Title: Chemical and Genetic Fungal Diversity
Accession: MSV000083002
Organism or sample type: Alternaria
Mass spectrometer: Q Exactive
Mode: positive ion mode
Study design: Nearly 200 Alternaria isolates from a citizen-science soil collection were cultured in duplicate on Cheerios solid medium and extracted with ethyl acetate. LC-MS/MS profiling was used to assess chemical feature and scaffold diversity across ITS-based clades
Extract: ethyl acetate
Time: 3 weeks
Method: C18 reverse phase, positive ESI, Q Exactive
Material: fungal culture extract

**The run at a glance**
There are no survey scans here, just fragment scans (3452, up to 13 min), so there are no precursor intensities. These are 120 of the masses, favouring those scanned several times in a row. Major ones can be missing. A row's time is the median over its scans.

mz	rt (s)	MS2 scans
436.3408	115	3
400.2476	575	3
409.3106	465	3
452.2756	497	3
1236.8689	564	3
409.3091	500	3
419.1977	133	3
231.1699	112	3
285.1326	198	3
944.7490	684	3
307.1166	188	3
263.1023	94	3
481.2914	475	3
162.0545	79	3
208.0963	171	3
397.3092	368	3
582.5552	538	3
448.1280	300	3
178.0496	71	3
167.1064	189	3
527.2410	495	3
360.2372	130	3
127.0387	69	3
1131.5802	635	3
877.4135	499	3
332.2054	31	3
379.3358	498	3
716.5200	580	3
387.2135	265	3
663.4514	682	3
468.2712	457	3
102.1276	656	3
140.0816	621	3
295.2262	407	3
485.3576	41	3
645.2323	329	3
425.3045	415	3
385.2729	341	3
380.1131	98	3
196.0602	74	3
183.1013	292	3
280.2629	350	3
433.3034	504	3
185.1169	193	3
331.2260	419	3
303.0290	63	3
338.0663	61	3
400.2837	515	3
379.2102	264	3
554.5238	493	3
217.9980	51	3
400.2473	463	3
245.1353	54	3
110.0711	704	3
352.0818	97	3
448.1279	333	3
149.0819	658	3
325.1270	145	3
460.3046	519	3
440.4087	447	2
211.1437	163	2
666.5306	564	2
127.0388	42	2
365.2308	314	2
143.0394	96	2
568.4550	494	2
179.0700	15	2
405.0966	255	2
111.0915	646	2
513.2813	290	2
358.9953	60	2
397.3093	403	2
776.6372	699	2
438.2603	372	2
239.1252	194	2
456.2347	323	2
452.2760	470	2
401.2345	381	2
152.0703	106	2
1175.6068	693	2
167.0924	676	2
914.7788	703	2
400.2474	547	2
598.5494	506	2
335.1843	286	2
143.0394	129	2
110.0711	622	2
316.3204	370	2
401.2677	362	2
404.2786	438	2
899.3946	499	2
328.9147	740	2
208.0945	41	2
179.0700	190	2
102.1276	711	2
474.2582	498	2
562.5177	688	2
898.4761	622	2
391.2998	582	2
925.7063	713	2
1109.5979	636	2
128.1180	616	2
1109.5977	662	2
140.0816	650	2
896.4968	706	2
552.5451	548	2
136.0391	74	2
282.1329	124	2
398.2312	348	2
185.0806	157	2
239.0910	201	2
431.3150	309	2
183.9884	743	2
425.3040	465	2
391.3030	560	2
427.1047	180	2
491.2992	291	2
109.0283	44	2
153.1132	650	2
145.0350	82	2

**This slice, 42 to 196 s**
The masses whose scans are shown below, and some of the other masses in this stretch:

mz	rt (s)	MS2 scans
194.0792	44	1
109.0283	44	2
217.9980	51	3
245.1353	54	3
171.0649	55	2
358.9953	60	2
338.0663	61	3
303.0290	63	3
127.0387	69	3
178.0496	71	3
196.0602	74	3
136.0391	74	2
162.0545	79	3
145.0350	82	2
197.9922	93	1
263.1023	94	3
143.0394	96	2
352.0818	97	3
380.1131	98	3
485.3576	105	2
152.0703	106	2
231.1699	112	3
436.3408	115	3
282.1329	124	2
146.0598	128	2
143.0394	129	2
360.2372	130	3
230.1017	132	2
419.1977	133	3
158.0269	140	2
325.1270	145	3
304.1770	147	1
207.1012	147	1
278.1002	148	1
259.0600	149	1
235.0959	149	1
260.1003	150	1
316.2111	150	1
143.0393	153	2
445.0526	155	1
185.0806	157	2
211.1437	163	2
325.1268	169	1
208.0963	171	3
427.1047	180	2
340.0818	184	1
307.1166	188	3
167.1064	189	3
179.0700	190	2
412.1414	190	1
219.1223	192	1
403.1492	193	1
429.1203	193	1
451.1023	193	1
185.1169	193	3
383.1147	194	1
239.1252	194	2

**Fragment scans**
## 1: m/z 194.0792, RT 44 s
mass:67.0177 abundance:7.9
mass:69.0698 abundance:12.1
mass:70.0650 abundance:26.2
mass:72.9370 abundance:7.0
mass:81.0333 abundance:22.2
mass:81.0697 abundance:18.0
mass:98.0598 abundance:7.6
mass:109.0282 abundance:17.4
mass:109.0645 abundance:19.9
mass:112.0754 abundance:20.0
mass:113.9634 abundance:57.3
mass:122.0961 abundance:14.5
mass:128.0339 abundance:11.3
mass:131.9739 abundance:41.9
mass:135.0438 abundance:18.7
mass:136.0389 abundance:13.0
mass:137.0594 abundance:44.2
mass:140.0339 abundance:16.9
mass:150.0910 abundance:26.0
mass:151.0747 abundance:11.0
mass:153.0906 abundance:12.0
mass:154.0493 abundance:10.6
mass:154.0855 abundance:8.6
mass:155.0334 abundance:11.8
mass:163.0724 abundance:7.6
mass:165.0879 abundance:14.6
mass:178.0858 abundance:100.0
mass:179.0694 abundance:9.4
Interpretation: Precursor loses HNCO to 151.0747. Small ions: 154.0493 C7H8NO3+, 150.0910 C9H12NO+, 140.0339 C6H6NO3+, 128.0339 C5H6NO3+, 122.0961 C8H12N+, 112.0754 C6H10NO+, 109.0645 C7H9O+, 109.0282 C6H5O2+, 98.0598 C5H8NO+, 81.0697 C6H9+, 81.0333 C5H5O+, 70.0650 C4H8N+, 69.0698 C5H9+, 67.0177 C4H3O+. Possible markers: 70.0650 (proline immonium).

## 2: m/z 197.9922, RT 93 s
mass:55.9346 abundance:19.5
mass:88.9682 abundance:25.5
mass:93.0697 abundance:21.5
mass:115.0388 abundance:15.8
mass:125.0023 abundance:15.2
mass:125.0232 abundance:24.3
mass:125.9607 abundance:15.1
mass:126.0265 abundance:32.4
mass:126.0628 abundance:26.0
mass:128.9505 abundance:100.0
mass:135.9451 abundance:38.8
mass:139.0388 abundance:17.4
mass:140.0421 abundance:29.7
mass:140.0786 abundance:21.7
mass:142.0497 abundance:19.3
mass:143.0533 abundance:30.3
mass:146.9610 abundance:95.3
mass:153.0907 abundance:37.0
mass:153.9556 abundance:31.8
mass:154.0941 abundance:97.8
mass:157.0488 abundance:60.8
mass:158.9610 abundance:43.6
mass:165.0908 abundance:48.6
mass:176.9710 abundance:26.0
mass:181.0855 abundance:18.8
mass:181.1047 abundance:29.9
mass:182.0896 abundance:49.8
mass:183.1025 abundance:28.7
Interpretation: Unknown.

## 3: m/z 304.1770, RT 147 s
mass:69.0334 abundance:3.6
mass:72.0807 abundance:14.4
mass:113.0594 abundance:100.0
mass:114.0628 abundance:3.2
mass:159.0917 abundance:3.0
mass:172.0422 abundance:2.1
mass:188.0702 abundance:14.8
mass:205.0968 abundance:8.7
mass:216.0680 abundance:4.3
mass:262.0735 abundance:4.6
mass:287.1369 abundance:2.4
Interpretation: Small ions: 113.0594 C6H9O2+, 72.0807 C4H10N+.

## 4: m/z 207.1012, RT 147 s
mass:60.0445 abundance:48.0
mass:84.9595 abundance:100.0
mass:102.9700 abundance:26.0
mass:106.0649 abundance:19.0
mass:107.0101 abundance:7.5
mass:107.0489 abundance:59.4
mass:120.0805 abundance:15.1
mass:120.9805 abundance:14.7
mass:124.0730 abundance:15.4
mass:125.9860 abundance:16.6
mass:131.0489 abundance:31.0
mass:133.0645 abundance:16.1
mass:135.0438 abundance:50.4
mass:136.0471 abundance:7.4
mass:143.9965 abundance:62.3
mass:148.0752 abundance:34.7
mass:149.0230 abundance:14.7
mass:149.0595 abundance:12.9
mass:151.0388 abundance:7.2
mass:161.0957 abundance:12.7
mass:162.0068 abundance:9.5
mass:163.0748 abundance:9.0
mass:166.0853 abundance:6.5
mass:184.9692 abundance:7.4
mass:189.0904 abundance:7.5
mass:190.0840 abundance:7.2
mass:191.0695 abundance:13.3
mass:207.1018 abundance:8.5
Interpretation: Precursor loses CH2O2 to 161.0957. Small ions: 107.0489 C7H7O+, 60.0445 C2H6NO+.

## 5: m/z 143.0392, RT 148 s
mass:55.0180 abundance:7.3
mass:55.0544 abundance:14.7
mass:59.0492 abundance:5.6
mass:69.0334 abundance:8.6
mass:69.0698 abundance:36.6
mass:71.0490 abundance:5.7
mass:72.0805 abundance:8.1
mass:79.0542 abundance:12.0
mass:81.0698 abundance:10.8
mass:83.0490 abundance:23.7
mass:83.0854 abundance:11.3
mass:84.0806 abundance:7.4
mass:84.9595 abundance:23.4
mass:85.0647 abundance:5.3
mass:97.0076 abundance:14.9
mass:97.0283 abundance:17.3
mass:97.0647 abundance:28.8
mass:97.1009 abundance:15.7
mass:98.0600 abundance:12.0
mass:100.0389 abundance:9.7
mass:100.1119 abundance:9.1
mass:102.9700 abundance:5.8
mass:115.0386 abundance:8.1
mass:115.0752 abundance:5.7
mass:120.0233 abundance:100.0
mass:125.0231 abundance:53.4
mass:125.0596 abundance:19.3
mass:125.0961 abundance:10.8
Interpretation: Small ions: 98.0600 C5H8NO+, 97.0647 C6H9O+, 83.0490 C5H7O+, 81.0698 C6H9+, 79.0542 C6H7+, 71.0490 C4H7O+, 69.0698 C5H9+, 69.0334 C4H5O+, 55.0544 C4H7+.

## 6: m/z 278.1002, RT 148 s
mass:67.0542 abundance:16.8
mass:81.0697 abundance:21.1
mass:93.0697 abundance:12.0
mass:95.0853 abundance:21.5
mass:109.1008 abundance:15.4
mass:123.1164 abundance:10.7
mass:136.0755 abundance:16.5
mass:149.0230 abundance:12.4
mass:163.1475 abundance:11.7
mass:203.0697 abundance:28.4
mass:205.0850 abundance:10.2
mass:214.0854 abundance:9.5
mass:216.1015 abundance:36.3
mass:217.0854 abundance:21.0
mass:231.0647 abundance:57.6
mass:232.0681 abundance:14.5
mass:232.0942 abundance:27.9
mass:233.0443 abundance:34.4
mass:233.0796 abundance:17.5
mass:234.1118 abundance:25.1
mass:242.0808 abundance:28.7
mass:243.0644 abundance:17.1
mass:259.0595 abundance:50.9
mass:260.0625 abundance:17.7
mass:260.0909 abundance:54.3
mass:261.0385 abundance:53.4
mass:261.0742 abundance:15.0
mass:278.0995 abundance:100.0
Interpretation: Precursor loses H2O to 260.0909, H2O + NH3 to 243.0644, CH3NO to 233.0796, CH2O2 to 232.0942. Small ions: 136.0755 C8H10NO+, 123.1164 C9H15+, 109.1008 C8H13+, 95.0853 C7H11+, 93.0697 C7H9+, 81.0697 C6H9+, 67.0542 C5H7+. Possible markers: 136.0755 (tyrosine immonium).

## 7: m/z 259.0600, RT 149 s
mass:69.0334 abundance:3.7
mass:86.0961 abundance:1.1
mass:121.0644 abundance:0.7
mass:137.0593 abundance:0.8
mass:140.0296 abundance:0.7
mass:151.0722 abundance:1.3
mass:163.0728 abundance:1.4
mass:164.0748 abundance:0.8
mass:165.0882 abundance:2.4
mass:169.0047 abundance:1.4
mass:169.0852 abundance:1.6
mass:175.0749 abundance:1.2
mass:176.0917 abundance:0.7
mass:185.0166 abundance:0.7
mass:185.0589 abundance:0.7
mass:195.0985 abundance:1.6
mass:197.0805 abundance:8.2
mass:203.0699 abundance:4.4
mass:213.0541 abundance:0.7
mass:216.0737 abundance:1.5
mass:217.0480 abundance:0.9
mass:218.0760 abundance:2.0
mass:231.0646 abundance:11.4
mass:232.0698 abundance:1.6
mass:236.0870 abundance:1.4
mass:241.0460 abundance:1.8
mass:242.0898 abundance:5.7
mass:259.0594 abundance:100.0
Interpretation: Ion formula probably C14H11O5+.

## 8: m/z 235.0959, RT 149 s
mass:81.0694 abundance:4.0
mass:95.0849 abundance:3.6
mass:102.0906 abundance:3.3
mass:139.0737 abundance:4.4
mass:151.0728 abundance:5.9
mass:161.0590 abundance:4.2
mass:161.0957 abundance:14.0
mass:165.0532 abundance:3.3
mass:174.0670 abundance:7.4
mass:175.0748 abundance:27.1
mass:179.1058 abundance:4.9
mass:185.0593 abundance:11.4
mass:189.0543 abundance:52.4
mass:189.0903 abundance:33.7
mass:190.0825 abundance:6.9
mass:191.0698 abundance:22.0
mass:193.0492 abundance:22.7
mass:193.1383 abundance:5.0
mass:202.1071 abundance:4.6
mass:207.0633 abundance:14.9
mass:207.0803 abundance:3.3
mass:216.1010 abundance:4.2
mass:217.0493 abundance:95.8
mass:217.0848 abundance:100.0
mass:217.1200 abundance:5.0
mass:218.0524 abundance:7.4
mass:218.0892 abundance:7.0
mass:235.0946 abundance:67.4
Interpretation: Ion C13H15O4+, likely [M+H]+ of C13H14O4; structure open.
Peak formulas, by exact mass:
- m/z 235.0946 C13H15O4+ precursor
- m/z 217.0848 C13H13O3+ (loss of H2O)
- m/z 193.0492 C10H9O4+ (loss of C3H6)
- m/z 191.0698 C11H11O3+ (loss of C2H4O)
- m/z 189.0903 C12H13O2+ (loss of CH2O2)
- m/z 189.0543 C11H9O3+ (loss of C2H6O)
- m/z 185.0593 C12H9O2+
- m/z 179.1058 C11H15O2+ (loss of C2O2)
- m/z 175.0748 C11H11O2+ (loss of C2H4O2)
- m/z 161.0957 C11H13O+ (loss of C2H2O3)
- m/z 161.0590 C10H9O2+ (loss of C3H6O2)
- m/z 81.0694 C6H9+ (loss of C7H6O4)

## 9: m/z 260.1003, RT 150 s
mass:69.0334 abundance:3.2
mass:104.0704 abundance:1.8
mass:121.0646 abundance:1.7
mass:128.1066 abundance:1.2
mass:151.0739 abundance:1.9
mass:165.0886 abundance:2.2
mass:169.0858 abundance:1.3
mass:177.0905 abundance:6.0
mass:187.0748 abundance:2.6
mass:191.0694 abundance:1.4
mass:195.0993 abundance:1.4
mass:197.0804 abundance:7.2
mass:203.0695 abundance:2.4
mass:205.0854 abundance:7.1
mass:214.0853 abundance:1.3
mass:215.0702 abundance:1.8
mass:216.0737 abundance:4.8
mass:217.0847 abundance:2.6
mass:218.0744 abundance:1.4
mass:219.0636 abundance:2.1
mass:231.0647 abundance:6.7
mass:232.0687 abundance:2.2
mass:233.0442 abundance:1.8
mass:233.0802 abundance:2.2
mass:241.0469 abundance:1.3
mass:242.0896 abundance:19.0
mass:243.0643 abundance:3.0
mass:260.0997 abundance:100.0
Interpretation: Precursor loses H2O to 242.0896. Small ions: 169.0858 C9H13O3+, 128.1066 C7H14NO+, 121.0646 C8H9O+, 104.0704 C4H10NO2+, 69.0334 C4H5O+.

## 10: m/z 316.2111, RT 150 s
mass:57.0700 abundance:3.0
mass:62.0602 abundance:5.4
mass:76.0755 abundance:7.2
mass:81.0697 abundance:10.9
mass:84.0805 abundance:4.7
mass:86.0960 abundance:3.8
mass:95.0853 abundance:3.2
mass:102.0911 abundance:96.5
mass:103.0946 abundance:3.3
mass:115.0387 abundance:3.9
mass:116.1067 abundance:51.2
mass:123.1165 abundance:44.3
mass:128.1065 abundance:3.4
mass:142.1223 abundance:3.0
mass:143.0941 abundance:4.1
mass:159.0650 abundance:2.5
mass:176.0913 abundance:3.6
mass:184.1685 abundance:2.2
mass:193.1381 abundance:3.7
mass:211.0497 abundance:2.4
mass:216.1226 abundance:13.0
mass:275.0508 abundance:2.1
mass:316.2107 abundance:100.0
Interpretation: [M+H]+ of C16H29NO5; a weak lead is COC(=O)CCC(=O)OCCN1C(C)(C)CC(O)CC1(C)C or something close to it. Likely class: Fatty Acyls.
Candidates for C16H29NO5 [M+H]+, with the chance of each:
- COC(=O)CCC(=O)OCCN1C(C)(C)CC(O)CC1(C)C, p=0.21
- C=C(CC(=O)OC)OOCCN1C(C)(C)CC(O)CC1(C)C, p=0.06
- COC(=O)CCC(=O)OCCN1C(C)(C)CCC(O)C1(C)C, p=0.05
- COC(=O)CCC(=O)OC1CC(C)(C)N(CCO)C(C)(C)C1 (in silico), p=0.03
- not listed, p=0.65
Peak formulas, by exact mass:
- m/z 316.2107 C16H30NO5+ precursor
- m/z 216.1226 C10H18NO4+ (loss of C6H12O)
- m/z 123.1165 C9H15+ (loss of C7H15NO5)
- m/z 116.1067 C6H14NO+
- m/z 115.0387 C5H7O3+
- m/z 102.0911 C5H12NO+
- m/z 84.0805 C5H10N+
- m/z 81.0697 C6H9+
- m/z 76.0755 C3H10NO+
- m/z 62.0602 C2H8NO+

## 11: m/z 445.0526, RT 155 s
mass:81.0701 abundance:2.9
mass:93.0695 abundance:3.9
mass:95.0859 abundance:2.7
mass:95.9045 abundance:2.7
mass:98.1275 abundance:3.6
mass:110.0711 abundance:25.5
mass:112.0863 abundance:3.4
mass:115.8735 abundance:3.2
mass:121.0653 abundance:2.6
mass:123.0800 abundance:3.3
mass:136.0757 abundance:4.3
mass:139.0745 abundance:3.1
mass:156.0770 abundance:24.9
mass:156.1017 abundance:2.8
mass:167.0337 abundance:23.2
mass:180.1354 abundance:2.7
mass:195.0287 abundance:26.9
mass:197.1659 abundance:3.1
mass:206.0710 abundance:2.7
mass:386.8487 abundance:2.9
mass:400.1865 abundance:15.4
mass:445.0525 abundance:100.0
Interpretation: Small ions: 156.1017 C8H14NO2+, 136.0757 C8H10NO+, 123.0800 C8H11O+, 112.0863 C5H10N3+, 110.0711 C5H8N3+, 95.0859 C7H11+, 93.0695 C7H9+, 81.0701 C6H9+. Possible markers: 136.0757 (tyrosine immonium), 110.0711 (histidine immonium).

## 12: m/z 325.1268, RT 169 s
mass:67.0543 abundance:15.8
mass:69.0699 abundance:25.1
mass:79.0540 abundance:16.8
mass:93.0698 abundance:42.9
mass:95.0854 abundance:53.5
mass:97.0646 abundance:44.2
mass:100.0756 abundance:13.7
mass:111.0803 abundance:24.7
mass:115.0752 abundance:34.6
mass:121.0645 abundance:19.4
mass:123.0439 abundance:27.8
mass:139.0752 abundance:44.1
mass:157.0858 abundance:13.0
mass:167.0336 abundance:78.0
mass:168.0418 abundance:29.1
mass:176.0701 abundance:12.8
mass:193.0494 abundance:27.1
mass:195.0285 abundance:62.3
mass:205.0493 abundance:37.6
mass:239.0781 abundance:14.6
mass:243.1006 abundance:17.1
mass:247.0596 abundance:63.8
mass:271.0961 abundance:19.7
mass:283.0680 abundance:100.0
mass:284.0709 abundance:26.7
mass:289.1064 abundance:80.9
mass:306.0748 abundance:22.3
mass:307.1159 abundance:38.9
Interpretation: Ion C16H21O7+, likely [M+H]+ of C16H20O7; structure open.
Peak formulas, by exact mass:
- m/z 289.1064 C16H17O5+ (loss of 2 H2O)
- m/z 271.0961 C16H15O4+ (loss of 3 H2O)
- m/z 247.0596 C13H11O5+
- m/z 243.1006 C15H15O3+
- m/z 205.0493 C11H9O4+ (loss of C5H12O3)
- m/z 195.0285 C9H7O5+ (loss of C7H14O2)
- m/z 193.0494 C10H9O4+ (loss of C6H12O3)
- m/z 168.0418 C8H8O4+•
- m/z 167.0336 C8H7O4+ (loss of C8H14O3)
- m/z 157.0858 C8H13O3+ (loss of C8H8O4)
- m/z 139.0752 C8H11O2+ (loss of C8H10O5)
- m/z 123.0439 C7H7O2+
- m/z 121.0645 C8H9O+
- m/z 115.0752 C6H11O2+
- m/z 111.0803 C7H11O+
- m/z 97.0646 C6H9O+
- m/z 95.0854 C7H11+
- m/z 93.0698 C7H9+
- m/z 79.0540 C6H7+
- m/z 69.0699 C5H9+
- m/z 67.0543 C5H7+

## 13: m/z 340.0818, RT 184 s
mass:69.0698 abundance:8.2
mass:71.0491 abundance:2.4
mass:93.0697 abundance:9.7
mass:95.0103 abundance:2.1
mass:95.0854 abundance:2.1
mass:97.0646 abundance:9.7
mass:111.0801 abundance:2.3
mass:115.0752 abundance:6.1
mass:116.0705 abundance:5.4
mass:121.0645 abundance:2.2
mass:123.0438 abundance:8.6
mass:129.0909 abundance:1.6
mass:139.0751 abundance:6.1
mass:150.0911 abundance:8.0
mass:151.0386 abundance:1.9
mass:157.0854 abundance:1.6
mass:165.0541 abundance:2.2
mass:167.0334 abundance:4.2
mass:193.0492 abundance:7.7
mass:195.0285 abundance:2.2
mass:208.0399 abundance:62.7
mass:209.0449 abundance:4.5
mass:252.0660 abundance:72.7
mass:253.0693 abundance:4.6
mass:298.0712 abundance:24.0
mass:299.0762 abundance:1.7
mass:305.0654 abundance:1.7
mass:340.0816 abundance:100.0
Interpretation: Precursor loses C2H2O to 298.0712, C5H8O4 to 208.0399. Small ions: 139.0751 C8H11O2+, 123.0438 C7H7O2+, 116.0705 C5H10NO2+, 115.0752 C6H11O2+, 97.0646 C6H9O+, 93.0697 C7H9+, 69.0698 C5H9+. Tentative formulas, best first: C13H19NNaO6S+ 0.16.

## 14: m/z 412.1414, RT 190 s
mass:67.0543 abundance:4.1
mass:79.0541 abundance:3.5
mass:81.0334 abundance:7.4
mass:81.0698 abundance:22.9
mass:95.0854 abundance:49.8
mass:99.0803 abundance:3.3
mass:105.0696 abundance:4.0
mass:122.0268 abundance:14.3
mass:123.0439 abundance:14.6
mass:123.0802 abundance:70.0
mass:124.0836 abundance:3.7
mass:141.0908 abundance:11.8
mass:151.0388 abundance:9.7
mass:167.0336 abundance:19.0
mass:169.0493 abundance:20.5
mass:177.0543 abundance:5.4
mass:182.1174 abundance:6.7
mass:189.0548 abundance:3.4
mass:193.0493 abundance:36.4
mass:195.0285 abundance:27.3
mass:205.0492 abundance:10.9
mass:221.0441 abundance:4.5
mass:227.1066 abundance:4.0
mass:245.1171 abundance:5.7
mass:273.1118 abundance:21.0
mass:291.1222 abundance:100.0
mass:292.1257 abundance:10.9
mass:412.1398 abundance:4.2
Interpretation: Ion C19H26NO7S+, likely [M+H]+ of C19H25NO7S; structure open. Likely class: Macrolides and analogues.
Candidates for C19H25NO7S [M+H]+, with the chance of each:
- CC1CCCC(SCC(N)C(=O)O)CC(=O)c2c(O)cc(O)cc2CC(=O)O1 (in silico), p=0.22
- not listed, p=0.78
Peak formulas, by exact mass:
- m/z 412.1398 C19H26NO7S+ precursor
- m/z 291.1222 C16H19O5+ (loss of C3H7NO2S)
- m/z 273.1118 C16H17O4+ (loss of C3H9NO3S)
- m/z 245.1171 C15H17O3+ (loss of C4H9NO4S)
- m/z 227.1066 C15H15O2+ (loss of C4H11NO5S)
- m/z 221.0441 C11H9O5+ (loss of C8H17NO2S)
- m/z 205.0492 C11H9O4+
- m/z 195.0285 C9H7O5+
- m/z 193.0493 C10H9O4+
- m/z 182.1174 C10H16NO2+
- m/z 177.0543 C10H9O3+
- m/z 169.0493 C8H9O4+
- m/z 167.0336 C8H7O4+
- m/z 151.0388 C8H7O3+
- m/z 141.0908 C8H13O2+
- m/z 123.0802 C8H11O+
- m/z 123.0439 C7H7O2+
- m/z 122.0268 C3H8NO2S+
- m/z 105.0696 C8H9+
- m/z 95.0854 C7H11+
- m/z 81.0698 C6H9+
- m/z 81.0334 C5H5O+
- m/z 67.0543 C5H7+

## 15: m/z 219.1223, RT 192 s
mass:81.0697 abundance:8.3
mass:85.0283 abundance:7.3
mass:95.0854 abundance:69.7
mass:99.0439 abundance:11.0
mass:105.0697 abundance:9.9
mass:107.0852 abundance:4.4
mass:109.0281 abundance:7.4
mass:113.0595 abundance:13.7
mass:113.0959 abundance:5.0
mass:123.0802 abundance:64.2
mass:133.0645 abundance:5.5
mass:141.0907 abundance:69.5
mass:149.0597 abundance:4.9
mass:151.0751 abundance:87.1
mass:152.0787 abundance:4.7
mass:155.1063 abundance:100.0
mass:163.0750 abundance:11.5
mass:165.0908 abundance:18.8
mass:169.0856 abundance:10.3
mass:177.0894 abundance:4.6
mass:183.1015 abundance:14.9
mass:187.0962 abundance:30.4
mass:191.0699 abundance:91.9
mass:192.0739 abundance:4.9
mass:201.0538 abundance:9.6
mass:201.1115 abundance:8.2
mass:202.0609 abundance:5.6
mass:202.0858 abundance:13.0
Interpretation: Ion C10H19O5+, likely [M+H]+ of C10H18O5; structure open.
Peak formulas, by exact mass:
- m/z 201.1115 C10H17O4+ (loss of H2O)
- m/z 187.0962 C9H15O4+ (loss of CH4O)
- m/z 183.1015 C10H15O3+ (loss of 2 H2O)
- m/z 169.0856 C9H13O3+
- m/z 165.0908 C10H13O2+ (loss of 3 H2O)
- m/z 155.1063 C9H15O2+ (loss of CH2O2 + H2O)
- m/z 151.0751 C9H11O2+
- m/z 149.0597 C9H9O2+
- m/z 141.0907 C8H13O2+ (loss of C2H6O3)
- m/z 133.0645 C9H9O+
- m/z 123.0802 C8H11O+
- m/z 113.0959 C7H13O+ (loss of C3H6O4)
- m/z 113.0595 C6H9O2+ (loss of C4H10O3)
- m/z 109.0281 C6H5O2+
- m/z 107.0852 C8H11+
- m/z 105.0697 C8H9+
- m/z 99.0439 C5H7O2+ (loss of C5H12O3)
- m/z 95.0854 C7H11+ (loss of C3H8O5)
- m/z 85.0283 C4H5O2+ (loss of C6H14O3)
- m/z 81.0697 C6H9+ (loss of C4H10O5)

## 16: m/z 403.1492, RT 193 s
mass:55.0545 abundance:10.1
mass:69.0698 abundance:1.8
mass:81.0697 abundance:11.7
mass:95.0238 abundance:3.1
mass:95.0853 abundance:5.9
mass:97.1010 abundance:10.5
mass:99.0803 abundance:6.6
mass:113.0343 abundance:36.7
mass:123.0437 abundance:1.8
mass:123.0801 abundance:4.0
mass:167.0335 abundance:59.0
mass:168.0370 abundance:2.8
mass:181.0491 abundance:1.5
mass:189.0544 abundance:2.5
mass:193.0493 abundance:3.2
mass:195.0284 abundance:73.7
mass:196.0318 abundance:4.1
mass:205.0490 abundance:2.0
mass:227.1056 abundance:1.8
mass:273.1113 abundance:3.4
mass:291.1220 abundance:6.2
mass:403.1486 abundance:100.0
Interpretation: Ion C20H23N2O7+, likely [M+H]+ of C20H22N2O7; structure open.
Peak formulas, by exact mass:
- m/z 403.1486 C20H23N2O7+ precursor
- m/z 291.1220 C16H19O5+ (loss of C4H4N2O2)
- m/z 273.1113 C16H17O4+ (loss of C4H6N2O3)
- m/z 195.0284 C9H7O5+
- m/z 193.0493 C10H9O4+
- m/z 167.0335 C8H7O4+
- m/z 123.0801 C8H11O+
- m/z 113.0343 C4H5N2O2+
- m/z 99.0803 C6H11O+
- m/z 97.1010 C7H13+
- m/z 95.0853 C7H11+
- m/z 95.0238 C4H3N2O+
- m/z 81.0697 C6H9+
- m/z 55.0545 C4H7+

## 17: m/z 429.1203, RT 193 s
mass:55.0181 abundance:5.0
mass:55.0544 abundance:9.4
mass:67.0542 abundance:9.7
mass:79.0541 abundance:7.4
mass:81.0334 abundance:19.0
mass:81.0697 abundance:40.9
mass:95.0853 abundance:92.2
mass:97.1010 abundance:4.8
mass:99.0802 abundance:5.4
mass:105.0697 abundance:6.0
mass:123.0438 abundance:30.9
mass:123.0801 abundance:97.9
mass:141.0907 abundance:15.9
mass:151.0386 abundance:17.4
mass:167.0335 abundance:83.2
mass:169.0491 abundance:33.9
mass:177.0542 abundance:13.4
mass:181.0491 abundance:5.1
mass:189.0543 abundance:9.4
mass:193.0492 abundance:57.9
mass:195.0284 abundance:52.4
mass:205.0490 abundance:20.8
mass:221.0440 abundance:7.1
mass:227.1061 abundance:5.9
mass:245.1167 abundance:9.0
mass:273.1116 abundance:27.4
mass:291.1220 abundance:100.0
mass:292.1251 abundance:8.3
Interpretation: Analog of Sumalarin C (CC1CCCC(SCC(O)C(=O)O)CC(=O)c2c(O)cc(O)cc2CC(=O)O1); mass difference +15.9949, +O. 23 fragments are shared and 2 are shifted. That gives C19H24O9S ([M+H]+). The scaffold is a hypothesis.
Peak formulas, by exact mass:
- m/z 291.1220 C16H19O5+ (loss of C3H6O4S)
- m/z 273.1116 C16H17O4+ (loss of C3H8O5S)
- m/z 245.1167 C15H17O3+ (loss of C4H8O6S)
- m/z 227.1061 C15H15O2+
- m/z 221.0440 C11H9O5+
- m/z 205.0490 C11H9O4+
- m/z 195.0284 C9H7O5+
- m/z 193.0492 C10H9O4+
- m/z 189.0543 C11H9O3+
- m/z 181.0491 C9H9O4+
- m/z 177.0542 C10H9O3+
- m/z 169.0491 C8H9O4+
- m/z 167.0335 C8H7O4+
- m/z 151.0386 C8H7O3+
- m/z 141.0907 C8H13O2+
- m/z 123.0801 C8H11O+
- m/z 123.0438 C7H7O2+
- m/z 105.0697 C8H9+
- m/z 99.0802 C6H11O+
- m/z 95.0853 C7H11+
- m/z 81.0697 C6H9+
- m/z 79.0541 C6H7+

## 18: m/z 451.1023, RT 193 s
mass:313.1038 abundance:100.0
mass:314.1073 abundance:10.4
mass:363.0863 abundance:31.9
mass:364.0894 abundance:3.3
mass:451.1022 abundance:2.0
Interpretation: Elutes with scan 17, and the two masses fit one molecule, C19H24O9S, as [M+H]+ there and [M+Na]+ here. That would make the ion C19H24NaO9S+.
Peak formulas, by exact mass:
- m/z 451.1022 C19H24NaO9S+ precursor
- m/z 363.0863 C16H20NaO6S+ (loss of C3H4O3)
- m/z 313.1038 C16H18NaO5+ (loss of C3H6O4S)

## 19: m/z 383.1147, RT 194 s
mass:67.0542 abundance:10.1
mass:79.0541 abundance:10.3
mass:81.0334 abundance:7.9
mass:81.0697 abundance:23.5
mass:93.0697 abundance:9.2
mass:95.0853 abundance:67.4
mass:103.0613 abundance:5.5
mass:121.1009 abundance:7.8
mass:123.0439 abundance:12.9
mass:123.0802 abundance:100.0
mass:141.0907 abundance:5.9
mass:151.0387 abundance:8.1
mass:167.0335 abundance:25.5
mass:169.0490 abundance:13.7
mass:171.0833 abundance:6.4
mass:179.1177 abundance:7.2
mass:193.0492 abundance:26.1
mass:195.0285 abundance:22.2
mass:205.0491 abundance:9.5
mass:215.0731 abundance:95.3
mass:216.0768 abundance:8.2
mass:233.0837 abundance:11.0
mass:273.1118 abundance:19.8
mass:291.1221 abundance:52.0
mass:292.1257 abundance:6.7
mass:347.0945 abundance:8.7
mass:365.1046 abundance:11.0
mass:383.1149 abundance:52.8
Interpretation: Ion C18H23O7S+, likely [M+H]+ of C18H22O7S; structure open.
Candidates for C18H22O7S [M+H]+, with the chance of each:
- CC1CCCC(SCC(=O)O)CC(=O)c2c(O)cc(O)cc2CC(=O)O1 (in silico), p=0.20
- not listed, p=0.80
Peak formulas, by exact mass:
- m/z 383.1149 C18H23O7S+ precursor
- m/z 365.1046 C18H21O6S+ (loss of H2O)
- m/z 347.0945 C18H19O5S+ (loss of 2 H2O)
- m/z 291.1221 C16H19O5+ (loss of C2H4O2S)
- m/z 273.1118 C16H17O4+ (loss of C2H6O3S)
- m/z 233.0837 C10H17O4S+ (loss of C8H6O3)
- m/z 215.0731 C10H15O3S+ (loss of C8H8O4)
- m/z 205.0491 C11H9O4+ (loss of C7H14O3S)
- m/z 195.0285 C9H7O5+ (loss of C9H16O2S)
- m/z 193.0492 C10H9O4+ (loss of C8H14O3S)
- m/z 171.0833 C9H15OS+
- m/z 169.0490 C8H9O4+
- m/z 167.0335 C8H7O4+
- m/z 151.0387 C8H7O3+
- m/z 141.0907 C8H13O2+
- m/z 123.0802 C8H11O+
- m/z 123.0439 C7H7O2+
- m/z 95.0853 C7H11+
- m/z 93.0697 C7H9+
- m/z 81.0697 C6H9+
- m/z 81.0334 C5H5O+
- m/z 79.0541 C6H7+
- m/z 67.0542 C5H7+

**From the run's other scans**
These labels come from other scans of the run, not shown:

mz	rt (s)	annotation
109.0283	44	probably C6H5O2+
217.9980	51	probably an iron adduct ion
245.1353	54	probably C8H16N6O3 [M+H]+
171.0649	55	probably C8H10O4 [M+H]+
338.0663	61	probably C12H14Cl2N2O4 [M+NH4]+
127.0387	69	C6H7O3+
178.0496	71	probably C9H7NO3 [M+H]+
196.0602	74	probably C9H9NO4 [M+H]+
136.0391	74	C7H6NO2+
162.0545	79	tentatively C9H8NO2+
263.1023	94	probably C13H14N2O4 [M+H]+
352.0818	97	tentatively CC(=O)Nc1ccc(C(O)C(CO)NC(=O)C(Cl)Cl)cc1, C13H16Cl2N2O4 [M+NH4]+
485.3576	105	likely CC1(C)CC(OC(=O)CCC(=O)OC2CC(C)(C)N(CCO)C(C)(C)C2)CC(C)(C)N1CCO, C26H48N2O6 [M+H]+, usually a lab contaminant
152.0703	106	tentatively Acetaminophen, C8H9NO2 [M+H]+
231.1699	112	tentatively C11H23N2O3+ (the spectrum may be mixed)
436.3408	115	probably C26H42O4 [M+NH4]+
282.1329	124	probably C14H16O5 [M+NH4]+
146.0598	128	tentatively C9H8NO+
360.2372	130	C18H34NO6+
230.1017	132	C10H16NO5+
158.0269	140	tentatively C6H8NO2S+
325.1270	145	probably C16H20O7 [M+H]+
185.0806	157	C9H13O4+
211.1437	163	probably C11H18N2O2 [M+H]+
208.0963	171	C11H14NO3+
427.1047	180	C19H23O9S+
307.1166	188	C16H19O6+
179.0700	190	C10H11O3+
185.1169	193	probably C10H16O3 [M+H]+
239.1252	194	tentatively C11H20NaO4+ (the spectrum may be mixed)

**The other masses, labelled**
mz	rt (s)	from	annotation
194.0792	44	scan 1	unknown
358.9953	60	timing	probably [M+K]+ of the molecule that gives 338.0663 (C12H14Cl2N2O4)
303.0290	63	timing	probably [M+H-H2O]+ of the molecule that gives 338.0663 (C12H14Cl2N2O4)
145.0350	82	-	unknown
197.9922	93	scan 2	unknown
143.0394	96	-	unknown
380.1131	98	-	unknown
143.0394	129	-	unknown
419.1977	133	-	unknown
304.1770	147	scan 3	unknown
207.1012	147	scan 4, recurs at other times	unknown (perhaps background, or a peak's tail)
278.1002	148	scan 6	unknown
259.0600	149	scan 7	tentatively C14H11O5+
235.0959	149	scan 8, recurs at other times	probably C13H14O4 [M+H]+ (perhaps background, or a peak's tail)
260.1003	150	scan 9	unknown
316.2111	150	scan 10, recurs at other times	tentatively COC(=O)CCC(=O)OCCN1C(C)(C)CC(O)CC1(C)C or an isomer, C16H29NO5 [M+H]+, usually a lab contaminant (perhaps background, or a peak's tail)
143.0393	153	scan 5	unknown
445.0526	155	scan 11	unknown
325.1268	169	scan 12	probably C16H20O7 [M+H]+
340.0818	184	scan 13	unknown
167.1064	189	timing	probably [M+H-H2O]+ of the molecule that gives 185.1169 (C10H16O3)
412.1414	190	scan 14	probably C19H25NO7S [M+H]+
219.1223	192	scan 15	probably C10H18O5 [M+H]+
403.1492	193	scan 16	probably C20H22N2O7 [M+H]+
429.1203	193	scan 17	probably C19H24O9S [M+H]+
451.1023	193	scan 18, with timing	probably [M+Na]+ of the molecule that gives 429.1203 (C19H24O9S)
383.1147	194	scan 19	probably C18H22O7S [M+H]+

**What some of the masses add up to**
- At 61 s, 3 masses probably come from one molecule, C12H14Cl2N2O4: 338.0663 [M+NH4]+, 358.9953 [M+K]+ and 303.0290 [M+H-H2O]+.
- At 193 s, 2 masses probably come from one molecule, C19H24O9S: 429.1203 [M+H]+ and 451.1023 [M+Na]+.
- At 193 s, 2 masses probably come from one molecule, C10H16O3: 185.1169 [M+H]+ and 167.1064 [M+H-H2O]+.